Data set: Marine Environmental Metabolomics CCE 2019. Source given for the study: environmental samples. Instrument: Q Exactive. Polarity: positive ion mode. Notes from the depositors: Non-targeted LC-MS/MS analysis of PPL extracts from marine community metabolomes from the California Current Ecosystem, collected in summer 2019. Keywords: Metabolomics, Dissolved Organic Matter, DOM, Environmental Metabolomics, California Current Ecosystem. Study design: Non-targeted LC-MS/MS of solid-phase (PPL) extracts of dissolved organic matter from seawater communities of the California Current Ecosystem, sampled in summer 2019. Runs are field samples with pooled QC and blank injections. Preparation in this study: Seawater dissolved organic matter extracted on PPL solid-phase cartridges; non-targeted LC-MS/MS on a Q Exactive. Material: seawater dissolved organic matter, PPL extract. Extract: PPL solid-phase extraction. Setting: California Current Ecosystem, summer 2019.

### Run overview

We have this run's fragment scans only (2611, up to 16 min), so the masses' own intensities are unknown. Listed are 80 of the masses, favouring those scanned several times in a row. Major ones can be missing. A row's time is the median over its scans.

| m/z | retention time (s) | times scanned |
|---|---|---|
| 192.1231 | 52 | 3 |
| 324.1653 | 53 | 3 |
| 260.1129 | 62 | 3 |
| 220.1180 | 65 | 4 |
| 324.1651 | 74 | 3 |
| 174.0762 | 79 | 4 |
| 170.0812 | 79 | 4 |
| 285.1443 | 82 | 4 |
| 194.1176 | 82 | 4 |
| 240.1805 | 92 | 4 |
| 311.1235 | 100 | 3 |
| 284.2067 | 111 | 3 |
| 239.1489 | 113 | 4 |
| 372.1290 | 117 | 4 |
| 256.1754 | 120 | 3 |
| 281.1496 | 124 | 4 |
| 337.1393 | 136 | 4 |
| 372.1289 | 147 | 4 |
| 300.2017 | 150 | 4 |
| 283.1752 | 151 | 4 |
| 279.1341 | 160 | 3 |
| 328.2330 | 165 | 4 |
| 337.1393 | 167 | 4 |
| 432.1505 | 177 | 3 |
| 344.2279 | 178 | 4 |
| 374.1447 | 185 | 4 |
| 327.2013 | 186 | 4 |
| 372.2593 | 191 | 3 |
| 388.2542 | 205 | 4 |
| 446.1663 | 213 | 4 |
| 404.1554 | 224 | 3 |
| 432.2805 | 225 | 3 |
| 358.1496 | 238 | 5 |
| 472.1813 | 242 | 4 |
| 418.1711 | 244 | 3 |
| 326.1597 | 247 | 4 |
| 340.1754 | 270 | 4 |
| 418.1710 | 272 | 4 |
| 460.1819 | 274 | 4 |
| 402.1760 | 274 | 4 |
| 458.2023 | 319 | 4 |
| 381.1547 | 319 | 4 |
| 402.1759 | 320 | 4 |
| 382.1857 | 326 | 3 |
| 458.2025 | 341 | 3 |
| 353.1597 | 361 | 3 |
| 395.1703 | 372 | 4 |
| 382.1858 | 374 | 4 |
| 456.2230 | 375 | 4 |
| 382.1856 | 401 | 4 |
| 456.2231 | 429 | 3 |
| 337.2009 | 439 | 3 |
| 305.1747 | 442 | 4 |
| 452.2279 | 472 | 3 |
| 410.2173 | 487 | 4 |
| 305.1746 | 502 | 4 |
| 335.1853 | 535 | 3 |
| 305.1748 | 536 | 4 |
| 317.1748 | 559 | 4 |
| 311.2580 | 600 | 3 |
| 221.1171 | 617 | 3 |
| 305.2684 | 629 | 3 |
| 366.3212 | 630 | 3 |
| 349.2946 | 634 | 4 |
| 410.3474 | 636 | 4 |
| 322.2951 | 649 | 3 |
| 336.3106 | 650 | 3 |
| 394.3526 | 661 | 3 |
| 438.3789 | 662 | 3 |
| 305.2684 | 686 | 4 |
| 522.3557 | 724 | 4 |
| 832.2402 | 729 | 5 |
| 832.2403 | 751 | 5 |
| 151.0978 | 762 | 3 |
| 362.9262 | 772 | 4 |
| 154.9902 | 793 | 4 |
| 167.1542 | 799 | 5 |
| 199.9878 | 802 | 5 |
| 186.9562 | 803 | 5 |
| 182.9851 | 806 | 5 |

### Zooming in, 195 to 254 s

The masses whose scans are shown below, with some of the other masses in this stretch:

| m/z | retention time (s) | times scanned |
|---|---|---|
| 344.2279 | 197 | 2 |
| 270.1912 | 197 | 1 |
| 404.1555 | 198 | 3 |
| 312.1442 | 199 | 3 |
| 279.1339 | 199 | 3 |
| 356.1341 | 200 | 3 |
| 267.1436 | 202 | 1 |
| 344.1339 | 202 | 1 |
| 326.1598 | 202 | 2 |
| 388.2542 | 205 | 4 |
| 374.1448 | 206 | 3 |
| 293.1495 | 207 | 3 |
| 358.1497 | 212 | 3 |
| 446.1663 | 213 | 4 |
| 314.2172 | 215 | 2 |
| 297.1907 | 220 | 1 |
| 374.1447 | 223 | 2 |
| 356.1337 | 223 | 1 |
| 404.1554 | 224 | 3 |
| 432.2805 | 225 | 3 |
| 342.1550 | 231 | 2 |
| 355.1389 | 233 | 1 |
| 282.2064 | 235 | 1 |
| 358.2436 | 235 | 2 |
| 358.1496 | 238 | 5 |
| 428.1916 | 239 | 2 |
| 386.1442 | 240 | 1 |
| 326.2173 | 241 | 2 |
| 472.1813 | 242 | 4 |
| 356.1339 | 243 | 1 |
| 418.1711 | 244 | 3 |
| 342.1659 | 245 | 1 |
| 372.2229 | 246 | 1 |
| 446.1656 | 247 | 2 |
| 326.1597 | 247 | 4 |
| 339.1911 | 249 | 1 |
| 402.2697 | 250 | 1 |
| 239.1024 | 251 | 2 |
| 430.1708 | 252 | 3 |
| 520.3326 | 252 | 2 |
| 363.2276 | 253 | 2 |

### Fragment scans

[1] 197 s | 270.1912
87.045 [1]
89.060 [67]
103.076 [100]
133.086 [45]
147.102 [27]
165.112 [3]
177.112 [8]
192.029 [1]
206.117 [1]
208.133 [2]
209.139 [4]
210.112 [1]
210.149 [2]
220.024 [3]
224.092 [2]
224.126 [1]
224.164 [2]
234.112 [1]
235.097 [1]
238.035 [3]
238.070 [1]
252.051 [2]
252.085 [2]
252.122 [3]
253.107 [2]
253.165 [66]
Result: [M+NH4]+ of C11H24O6: 2,5,8,11,14-Pentaoxahexadecan-16-ol, COCCOCCOCCOCCOCCO. Likely class: Organooxygen compounds.
Chance of each structure for C11H24O6 [M+NH4]+:
  2,5,8,11,14-Pentaoxahexadecan-16-ol, COCCOCCOCCOCCOCCO (95%)
  something else (5%)
Assigned peaks:
  m/z 89.060 C4H9O2+
  m/z 103.076 C5H11O2+ from *CCOCCOC
  m/z 133.086 C6H13O3+
  m/z 147.102 C7H15O3+ from *CCOCCOCCOC
  m/z 177.112 C8H17O4+
  m/z 209.139 C9H21O5+ loss of C2H7NO
  m/z 253.165 C11H25O6+ loss of NH3

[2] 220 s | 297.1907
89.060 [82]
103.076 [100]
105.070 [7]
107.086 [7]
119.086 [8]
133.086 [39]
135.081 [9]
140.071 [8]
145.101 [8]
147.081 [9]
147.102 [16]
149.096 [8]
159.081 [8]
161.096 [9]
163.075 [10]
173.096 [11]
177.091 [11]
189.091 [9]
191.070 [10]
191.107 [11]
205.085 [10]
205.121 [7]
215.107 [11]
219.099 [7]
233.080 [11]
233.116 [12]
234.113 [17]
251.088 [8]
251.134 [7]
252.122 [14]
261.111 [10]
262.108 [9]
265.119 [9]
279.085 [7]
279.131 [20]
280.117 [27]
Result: Ranked ion formulas (unconfirmed): C13H29O7+ 0.44. By mass alone: 147.102 C7H15O3+, 140.071 C7H10NO2+, 133.086 C6H13O3+, 103.076 C5H11O2+, 89.060 C4H9O2+.

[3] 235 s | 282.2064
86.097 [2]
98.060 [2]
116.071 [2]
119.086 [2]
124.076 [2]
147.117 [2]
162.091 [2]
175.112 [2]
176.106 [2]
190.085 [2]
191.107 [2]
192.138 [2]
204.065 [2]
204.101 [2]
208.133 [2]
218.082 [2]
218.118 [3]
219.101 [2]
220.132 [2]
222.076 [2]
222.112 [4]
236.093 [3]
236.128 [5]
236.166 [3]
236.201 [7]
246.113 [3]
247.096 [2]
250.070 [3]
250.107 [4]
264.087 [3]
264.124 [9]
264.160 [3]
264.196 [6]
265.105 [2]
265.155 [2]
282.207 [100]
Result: Ion formula probably C16H28NO3+.

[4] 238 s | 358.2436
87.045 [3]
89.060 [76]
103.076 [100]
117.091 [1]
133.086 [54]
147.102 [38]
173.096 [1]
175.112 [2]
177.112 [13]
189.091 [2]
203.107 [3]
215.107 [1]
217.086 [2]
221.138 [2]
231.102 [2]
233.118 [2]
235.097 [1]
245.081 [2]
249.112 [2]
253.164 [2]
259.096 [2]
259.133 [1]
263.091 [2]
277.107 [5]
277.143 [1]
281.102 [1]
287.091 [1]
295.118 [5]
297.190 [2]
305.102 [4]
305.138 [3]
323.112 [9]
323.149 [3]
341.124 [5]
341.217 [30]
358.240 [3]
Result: Tentatively COCCOCCOCCOCCOCCOCCOCCO or a related isomer (C15H32O8, [M+NH4]+). Likely class: Organooxygen compounds.
Chance of each structure for C15H32O8 [M+NH4]+:
  COCCOCCOCCOCCOCCOCCOCCO (40%)
  something else (60%)
Assigned peaks:
  m/z 89.060 C4H9O2+
  m/z 103.076 C5H11O2+
  m/z 133.086 C6H13O3+
  m/z 147.102 C7H15O3+
  m/z 177.112 C8H17O4+

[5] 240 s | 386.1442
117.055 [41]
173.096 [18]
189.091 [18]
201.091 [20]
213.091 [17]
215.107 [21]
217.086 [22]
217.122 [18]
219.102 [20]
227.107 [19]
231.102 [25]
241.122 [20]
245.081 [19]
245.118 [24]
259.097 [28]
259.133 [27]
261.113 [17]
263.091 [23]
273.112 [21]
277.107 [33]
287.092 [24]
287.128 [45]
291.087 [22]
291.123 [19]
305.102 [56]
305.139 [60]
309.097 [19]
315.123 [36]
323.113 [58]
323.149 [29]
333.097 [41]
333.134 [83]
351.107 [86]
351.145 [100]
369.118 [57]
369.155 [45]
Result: C17H24NO9+; most likely C17H20O9 as [M+NH4]+. No structure assigned.
Assigned peaks:
  m/z 117.055 C5H9O3+
  m/z 173.096 C12H13O+
  m/z 189.091 C12H13O2+ loss of C5H11NO7
  m/z 201.091 C13H13O2+ loss of C4H11NO7
  m/z 213.091 C14H13O2+
  m/z 215.107 C14H15O2+ loss of C3H9NO7
  m/z 217.086 C13H13O3+ loss of C4H11NO6
  m/z 219.102 C13H15O3+ loss of C4H9NO6
  m/z 227.107 C15H15O2+
  m/z 231.102 C14H15O3+ loss of C3H9NO6
  m/z 241.122 C16H17O2+
  m/z 245.081 C14H13O4+
  m/z 245.118 C15H17O3+ loss of C2H7NO6
  m/z 259.097 C15H15O4+
  m/z 259.133 C16H19O3+ loss of CH5NO6
  m/z 261.113 C15H17O4+ loss of C2H7NO5
  m/z 273.112 C16H17O4+
  m/z 277.107 C15H17O5+ loss of C2H7NO4
  m/z 287.092 C16H15O5+
  m/z 291.087 C15H15O6+
  m/z 291.123 C16H19O5+ loss of CH5NO4
  m/z 305.102 C16H17O6+
  m/z 309.097 C15H17O7+ loss of C2H7NO2
  m/z 323.113 C16H19O7+ loss of CH5NO2

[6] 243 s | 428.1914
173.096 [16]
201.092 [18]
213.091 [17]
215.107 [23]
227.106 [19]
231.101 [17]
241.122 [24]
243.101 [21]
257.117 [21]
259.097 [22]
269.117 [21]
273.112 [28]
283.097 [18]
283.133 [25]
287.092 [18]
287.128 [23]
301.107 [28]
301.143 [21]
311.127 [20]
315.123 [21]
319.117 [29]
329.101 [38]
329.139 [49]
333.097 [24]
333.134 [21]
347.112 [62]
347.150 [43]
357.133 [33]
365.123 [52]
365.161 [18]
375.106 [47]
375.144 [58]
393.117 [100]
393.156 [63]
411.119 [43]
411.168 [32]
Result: C20H30NO9+; most likely C20H26O9 as [M+NH4]+. No structure assigned.

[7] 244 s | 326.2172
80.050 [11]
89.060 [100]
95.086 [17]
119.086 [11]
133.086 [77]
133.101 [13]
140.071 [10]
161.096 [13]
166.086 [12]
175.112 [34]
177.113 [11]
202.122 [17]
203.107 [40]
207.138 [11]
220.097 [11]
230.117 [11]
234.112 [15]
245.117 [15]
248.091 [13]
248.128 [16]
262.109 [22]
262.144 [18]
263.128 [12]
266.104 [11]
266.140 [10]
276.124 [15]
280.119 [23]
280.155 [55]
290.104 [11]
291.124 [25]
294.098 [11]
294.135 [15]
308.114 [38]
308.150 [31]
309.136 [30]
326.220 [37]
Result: C14H32NO7+; most likely C14H28O7 as [M+NH4]+. No structure assigned.

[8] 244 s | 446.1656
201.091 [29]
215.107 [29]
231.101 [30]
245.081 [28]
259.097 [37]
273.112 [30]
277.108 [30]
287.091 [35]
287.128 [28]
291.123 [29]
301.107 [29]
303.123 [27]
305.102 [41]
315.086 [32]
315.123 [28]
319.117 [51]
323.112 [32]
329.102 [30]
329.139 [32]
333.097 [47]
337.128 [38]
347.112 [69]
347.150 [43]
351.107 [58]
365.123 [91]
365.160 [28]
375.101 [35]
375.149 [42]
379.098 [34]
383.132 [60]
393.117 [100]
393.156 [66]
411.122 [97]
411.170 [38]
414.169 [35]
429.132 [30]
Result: Ion formula probably C19H28NO11+.

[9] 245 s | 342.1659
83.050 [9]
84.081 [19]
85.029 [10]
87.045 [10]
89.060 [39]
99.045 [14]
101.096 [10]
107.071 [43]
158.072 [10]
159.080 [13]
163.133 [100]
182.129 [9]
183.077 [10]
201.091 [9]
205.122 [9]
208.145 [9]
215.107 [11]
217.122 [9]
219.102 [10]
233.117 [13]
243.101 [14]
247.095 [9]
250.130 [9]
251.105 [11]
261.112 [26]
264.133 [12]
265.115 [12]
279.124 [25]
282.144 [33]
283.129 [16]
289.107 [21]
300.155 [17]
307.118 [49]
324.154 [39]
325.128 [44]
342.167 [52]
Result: Ion formula probably C15H24N3O6+. This scan alone may not settle the call.
Assigned peaks:
  m/z 83.050 C5H7O+
  m/z 84.081 C5H10N+
  m/z 85.029 C4H5O2+
  m/z 87.045 C4H7O2+
  m/z 89.060 C4H9O2+
  m/z 99.045 C5H7O2+
  m/z 101.096 C6H13O+
  m/z 107.071 C4H11O3+
  m/z 158.072 C9H8N3+
  m/z 159.080 C11H11O+ loss of C4H13N3O5
  m/z 163.133 C8H19O3+ loss of C7H5N3O3
  m/z 182.129 C9H16N3O+ loss of C6H8O5
  m/z 183.077 C8H11N2O3+ loss of C7H13NO3
  m/z 201.091 C13H13O2+
  m/z 208.145 C11H18N3O+ loss of C4H6O5
  m/z 215.107 C14H15O2+
  m/z 219.102 C13H15O3+ loss of C2H9N3O3
  m/z 233.117 C12H15N3O2+•
  m/z 243.101 C13H13N3O2+•
  m/z 283.129 C13H19N2O5+ loss of C2H5NO
  m/z 342.167 C15H24N3O6+ precursor

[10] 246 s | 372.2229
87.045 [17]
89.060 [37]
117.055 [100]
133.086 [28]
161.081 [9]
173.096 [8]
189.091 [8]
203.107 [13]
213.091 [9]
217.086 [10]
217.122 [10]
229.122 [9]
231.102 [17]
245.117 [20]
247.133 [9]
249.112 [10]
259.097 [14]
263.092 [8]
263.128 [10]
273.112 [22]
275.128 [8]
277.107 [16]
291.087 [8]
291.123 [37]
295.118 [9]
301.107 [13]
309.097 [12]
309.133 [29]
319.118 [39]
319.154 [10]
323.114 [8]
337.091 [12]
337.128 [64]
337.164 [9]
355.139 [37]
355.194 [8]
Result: By mass alone: 133.086 C6H13O3+, 117.055 C5H9O3+, 89.060 C4H9O2+, 87.045 C4H7O2+.

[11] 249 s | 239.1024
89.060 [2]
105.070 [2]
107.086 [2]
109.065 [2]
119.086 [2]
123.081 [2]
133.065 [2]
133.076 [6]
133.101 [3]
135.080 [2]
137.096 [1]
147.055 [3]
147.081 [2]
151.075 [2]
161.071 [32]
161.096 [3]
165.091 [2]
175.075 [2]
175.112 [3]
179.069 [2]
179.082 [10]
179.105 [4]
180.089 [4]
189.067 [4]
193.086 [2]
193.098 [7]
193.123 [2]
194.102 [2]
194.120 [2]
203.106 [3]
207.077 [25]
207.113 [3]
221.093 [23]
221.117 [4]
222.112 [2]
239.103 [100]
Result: C11H15N2O4+; most likely C11H14N2O4 as [M+H]+. No structure assigned.
Chance of each structure for C11H14N2O4 [M+H]+:
  3-[5-(3-methoxy-3-oxopropyl)pyrazin-2-yl]propanoic acid, COC(=O)CCc1cnc(CCC(=O)O)cn1 (17%)
  something else (83%)
Assigned peaks:
  m/z 89.060 C4H9O2+ loss of C7H6N2O2
  m/z 105.070 C8H9+ loss of C3H6N2O4
  m/z 107.086 C8H11+ loss of C3H4N2O4
  m/z 109.065 C7H9O+ loss of C4H6N2O3
  m/z 119.086 C9H11+ loss of C2H4N2O4
  m/z 123.081 C8H11O+ loss of C3H4N2O3
  m/z 133.065 C9H9O+ loss of C2H6N2O3
  m/z 133.076 C8H9N2+ loss of C3H6O4
  m/z 133.101 C10H13+ loss of CH2N2O4
  m/z 135.080 C9H11O+ loss of C2H4N2O3
  m/z 137.096 C9H13O+ loss of C2H2N2O3
  m/z 147.055 C8H7N2O+ loss of C3H8O3
  m/z 147.081 C10H11O+ loss of CH4N2O3
  m/z 151.075 C9H11O2+ loss of C2H4N2O2
  m/z 161.071 C9H9N2O+ loss of C2H6O3
  m/z 165.091 C10H13O2+ loss of CH2N2O2
  m/z 179.082 C9H11N2O2+ loss of C2H4O2
  m/z 180.089 C9H12N2O2+•
  m/z 189.067 C10H9N2O2+
  m/z 193.098 C10H13N2O2+ loss of CH2O2
  m/z 207.077 C10H11N2O3+ loss of CH4O
  m/z 221.093 C11H13N2O3+ loss of H2O
  m/z 239.103 C11H15N2O4+ precursor

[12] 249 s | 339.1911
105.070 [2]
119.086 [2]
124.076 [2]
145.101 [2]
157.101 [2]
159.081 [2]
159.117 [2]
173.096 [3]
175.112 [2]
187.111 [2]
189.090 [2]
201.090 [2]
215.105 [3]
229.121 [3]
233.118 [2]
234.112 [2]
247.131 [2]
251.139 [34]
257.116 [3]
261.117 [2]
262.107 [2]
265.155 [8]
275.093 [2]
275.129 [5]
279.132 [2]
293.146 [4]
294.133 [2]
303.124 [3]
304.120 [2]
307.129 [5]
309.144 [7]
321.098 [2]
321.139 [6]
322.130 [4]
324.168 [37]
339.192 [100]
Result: Ion formula probably C17H27N2O5+. This scan alone may not settle the call.

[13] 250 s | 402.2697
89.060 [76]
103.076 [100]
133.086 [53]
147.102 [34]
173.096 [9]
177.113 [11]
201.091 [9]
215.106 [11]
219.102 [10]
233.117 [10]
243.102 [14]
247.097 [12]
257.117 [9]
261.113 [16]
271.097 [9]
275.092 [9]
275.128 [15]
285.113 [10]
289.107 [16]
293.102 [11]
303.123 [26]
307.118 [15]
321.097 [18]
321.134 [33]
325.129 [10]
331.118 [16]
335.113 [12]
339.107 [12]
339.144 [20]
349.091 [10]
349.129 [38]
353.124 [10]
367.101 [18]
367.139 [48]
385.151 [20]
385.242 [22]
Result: Tentatively COCCOCCOCCOCCOCCOCCOCCOCCO or a related isomer (C17H36O9, [M+NH4]+). Some main peaks are unassigned, so the spectrum may be mixed.

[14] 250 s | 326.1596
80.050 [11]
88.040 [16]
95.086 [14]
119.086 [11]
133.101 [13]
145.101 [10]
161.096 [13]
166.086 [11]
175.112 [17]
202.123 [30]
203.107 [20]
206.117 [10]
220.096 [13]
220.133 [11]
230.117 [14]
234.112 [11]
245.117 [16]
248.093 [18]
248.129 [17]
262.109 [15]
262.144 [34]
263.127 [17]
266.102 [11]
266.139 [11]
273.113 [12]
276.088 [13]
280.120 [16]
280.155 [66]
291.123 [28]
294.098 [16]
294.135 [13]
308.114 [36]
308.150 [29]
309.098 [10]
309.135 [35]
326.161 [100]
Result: Ion formula C16H24NO6+; adduct and structure open. Likely class: Carboxylic acids and derivatives.
Assigned peaks:
  m/z 80.050 C5H6N+
  m/z 88.040 C3H6NO2+
  m/z 95.086 C7H11+
  m/z 119.086 C9H11+
  m/z 133.101 C10H13+ loss of C6H11NO6
  m/z 145.101 C11H13+ loss of C5H11NO6
  m/z 161.096 C11H13O+ loss of C5H11NO5
  m/z 166.086 C9H12NO2+ loss of C7H12O4
  m/z 175.112 C12H15O+ loss of C4H9NO5
  m/z 202.123 C13H16NO+ loss of C3H8O5
  m/z 203.107 C13H15O2+ loss of C3H9NO4
  m/z 245.117 C15H17O3+
  m/z 248.093 C13H14NO4+
  m/z 248.129 C14H18NO3+ loss of C2H6O3
  m/z 262.144 C15H20NO3+ loss of CH2O2 + H2O
  m/z 273.113 C16H17O4+ loss of 2 H2O + NH3
  m/z 280.155 C15H22NO4+ loss of CH2O2
  m/z 291.123 C16H19O5+ loss of H2O + NH3
  m/z 294.135 C15H20NO5+ loss of CH4O
  m/z 308.150 C16H22NO5+ loss of H2O
  m/z 326.161 C16H24NO6+ precursor

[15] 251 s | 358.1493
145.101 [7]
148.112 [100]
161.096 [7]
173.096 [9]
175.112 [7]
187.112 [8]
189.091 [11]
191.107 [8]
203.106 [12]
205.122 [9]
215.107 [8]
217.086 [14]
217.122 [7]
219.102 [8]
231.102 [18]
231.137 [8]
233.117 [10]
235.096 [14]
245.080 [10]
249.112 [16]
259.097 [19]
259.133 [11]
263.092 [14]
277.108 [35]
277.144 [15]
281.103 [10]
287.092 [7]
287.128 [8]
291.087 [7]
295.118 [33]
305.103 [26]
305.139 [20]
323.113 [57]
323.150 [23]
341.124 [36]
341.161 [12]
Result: Ion formula C16H24NO8+; adduct and structure open.
Assigned peaks:
  m/z 145.101 C11H13+
  m/z 161.096 C11H13O+ loss of C5H11NO7
  m/z 173.096 C12H13O+ loss of C4H11NO7
  m/z 175.112 C12H15O+ loss of C4H9NO7
  m/z 187.112 C13H15O+ loss of C3H9NO7
  m/z 189.091 C12H13O2+ loss of C4H11NO6
  m/z 191.107 C12H15O2+ loss of C4H9NO6
  m/z 203.106 C13H15O2+ loss of C3H9NO6
  m/z 205.122 C13H17O2+ loss of C3H7NO6
  m/z 215.107 C14H15O2+
  m/z 217.086 C13H13O3+
  m/z 219.102 C13H15O3+ loss of C3H9NO5
  m/z 231.102 C14H15O3+
  m/z 235.096 C13H15O4+ loss of C3H9NO4
  m/z 249.112 C14H17O4+ loss of C2H7NO4
  m/z 259.097 C15H15O4+
  m/z 263.092 C14H15O5+
  m/z 277.108 C15H17O5+
  m/z 281.103 C14H17O6+ loss of C2H7NO2
  m/z 287.092 C16H15O5+
  m/z 291.087 C15H15O6+
  m/z 295.118 C15H19O6+ loss of CH5NO2
  m/z 305.103 C16H17O6+ loss of 2 H2O + NH3
  m/z 323.113 C16H19O7+ loss of H2O + NH3
  m/z 341.124 C16H21O8+ loss of NH3

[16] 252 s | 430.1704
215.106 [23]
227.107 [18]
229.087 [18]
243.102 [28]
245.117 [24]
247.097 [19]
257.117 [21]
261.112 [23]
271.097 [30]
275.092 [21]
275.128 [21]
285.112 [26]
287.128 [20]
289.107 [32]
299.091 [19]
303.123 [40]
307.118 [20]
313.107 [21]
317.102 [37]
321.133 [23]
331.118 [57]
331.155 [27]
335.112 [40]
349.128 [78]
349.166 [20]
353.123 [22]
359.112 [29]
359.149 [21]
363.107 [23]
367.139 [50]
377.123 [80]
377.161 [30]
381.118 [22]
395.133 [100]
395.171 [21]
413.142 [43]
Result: C19H28NO10+; most likely C19H24O10 as [M+NH4]+. No structure assigned.

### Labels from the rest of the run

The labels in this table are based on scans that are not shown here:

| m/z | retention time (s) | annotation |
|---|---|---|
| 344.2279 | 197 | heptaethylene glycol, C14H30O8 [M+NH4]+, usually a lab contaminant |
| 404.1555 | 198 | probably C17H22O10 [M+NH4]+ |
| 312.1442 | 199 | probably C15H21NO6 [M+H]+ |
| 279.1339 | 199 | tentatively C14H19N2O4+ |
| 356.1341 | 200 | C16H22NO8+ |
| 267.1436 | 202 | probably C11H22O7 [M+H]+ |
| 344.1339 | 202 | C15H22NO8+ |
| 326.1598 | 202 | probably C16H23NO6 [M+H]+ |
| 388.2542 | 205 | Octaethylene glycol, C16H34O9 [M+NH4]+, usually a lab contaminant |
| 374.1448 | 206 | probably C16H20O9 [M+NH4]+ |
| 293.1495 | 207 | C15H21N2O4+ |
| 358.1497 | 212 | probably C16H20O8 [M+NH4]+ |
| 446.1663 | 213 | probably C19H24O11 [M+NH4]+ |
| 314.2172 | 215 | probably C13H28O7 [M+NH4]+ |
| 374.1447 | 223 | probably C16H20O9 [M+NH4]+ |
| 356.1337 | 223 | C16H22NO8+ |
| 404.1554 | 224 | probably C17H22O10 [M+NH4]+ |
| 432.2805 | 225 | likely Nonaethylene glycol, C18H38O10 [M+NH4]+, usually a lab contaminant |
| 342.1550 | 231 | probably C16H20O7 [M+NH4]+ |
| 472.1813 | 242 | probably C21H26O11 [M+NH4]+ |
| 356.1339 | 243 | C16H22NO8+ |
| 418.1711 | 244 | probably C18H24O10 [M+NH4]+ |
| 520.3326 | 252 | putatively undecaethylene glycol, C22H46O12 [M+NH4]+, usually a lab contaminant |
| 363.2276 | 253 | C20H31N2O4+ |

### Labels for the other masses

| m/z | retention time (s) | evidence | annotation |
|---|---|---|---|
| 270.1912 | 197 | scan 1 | 2,5,8,11,14-Pentaoxahexadecan-16-ol, C11H24O6 [M+NH4]+, usually a lab contaminant |
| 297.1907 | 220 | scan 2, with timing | probably [M+H]+ of the molecule that gives 314.2172 (C13H28O7) |
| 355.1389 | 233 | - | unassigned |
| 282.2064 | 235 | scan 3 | tentatively C16H28NO3+ |
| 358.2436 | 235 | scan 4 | tentatively COCCOCCOCCOCCOCCOCCOCCO or an isomer, C15H32O8 [M+NH4]+, usually a lab contaminant |
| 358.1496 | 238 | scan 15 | C16H24NO8+ |
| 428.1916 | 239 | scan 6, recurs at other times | probably C20H26O9 [M+NH4]+ (perhaps background, or a peak's tail) |
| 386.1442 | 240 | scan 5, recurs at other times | probably C17H20O9 [M+NH4]+ (perhaps background, or a peak's tail) |
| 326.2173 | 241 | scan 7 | probably C14H28O7 [M+NH4]+ |
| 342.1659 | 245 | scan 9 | tentatively C15H24N3O6+ |
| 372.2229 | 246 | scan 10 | unassigned |
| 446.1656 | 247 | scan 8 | tentatively C19H28NO11+ |
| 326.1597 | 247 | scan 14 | C16H24NO6+ |
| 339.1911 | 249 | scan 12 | tentatively C17H27N2O5+ |
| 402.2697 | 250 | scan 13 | tentatively COCCOCCOCCOCCOCCOCCOCCOCCO or an isomer, C17H36O9 [M+NH4]+ (the spectrum may be mixed), usually a lab contaminant |
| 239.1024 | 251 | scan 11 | probably C11H14N2O4 [M+H]+ |
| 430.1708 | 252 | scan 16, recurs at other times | probably C19H24O10 [M+NH4]+ (perhaps background, or a peak's tail) |

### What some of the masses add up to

- At 215 s, 2 masses probably come from one molecule, C13H28O7: 314.2172 [M+NH4]+ and 297.1907 [M+H]+.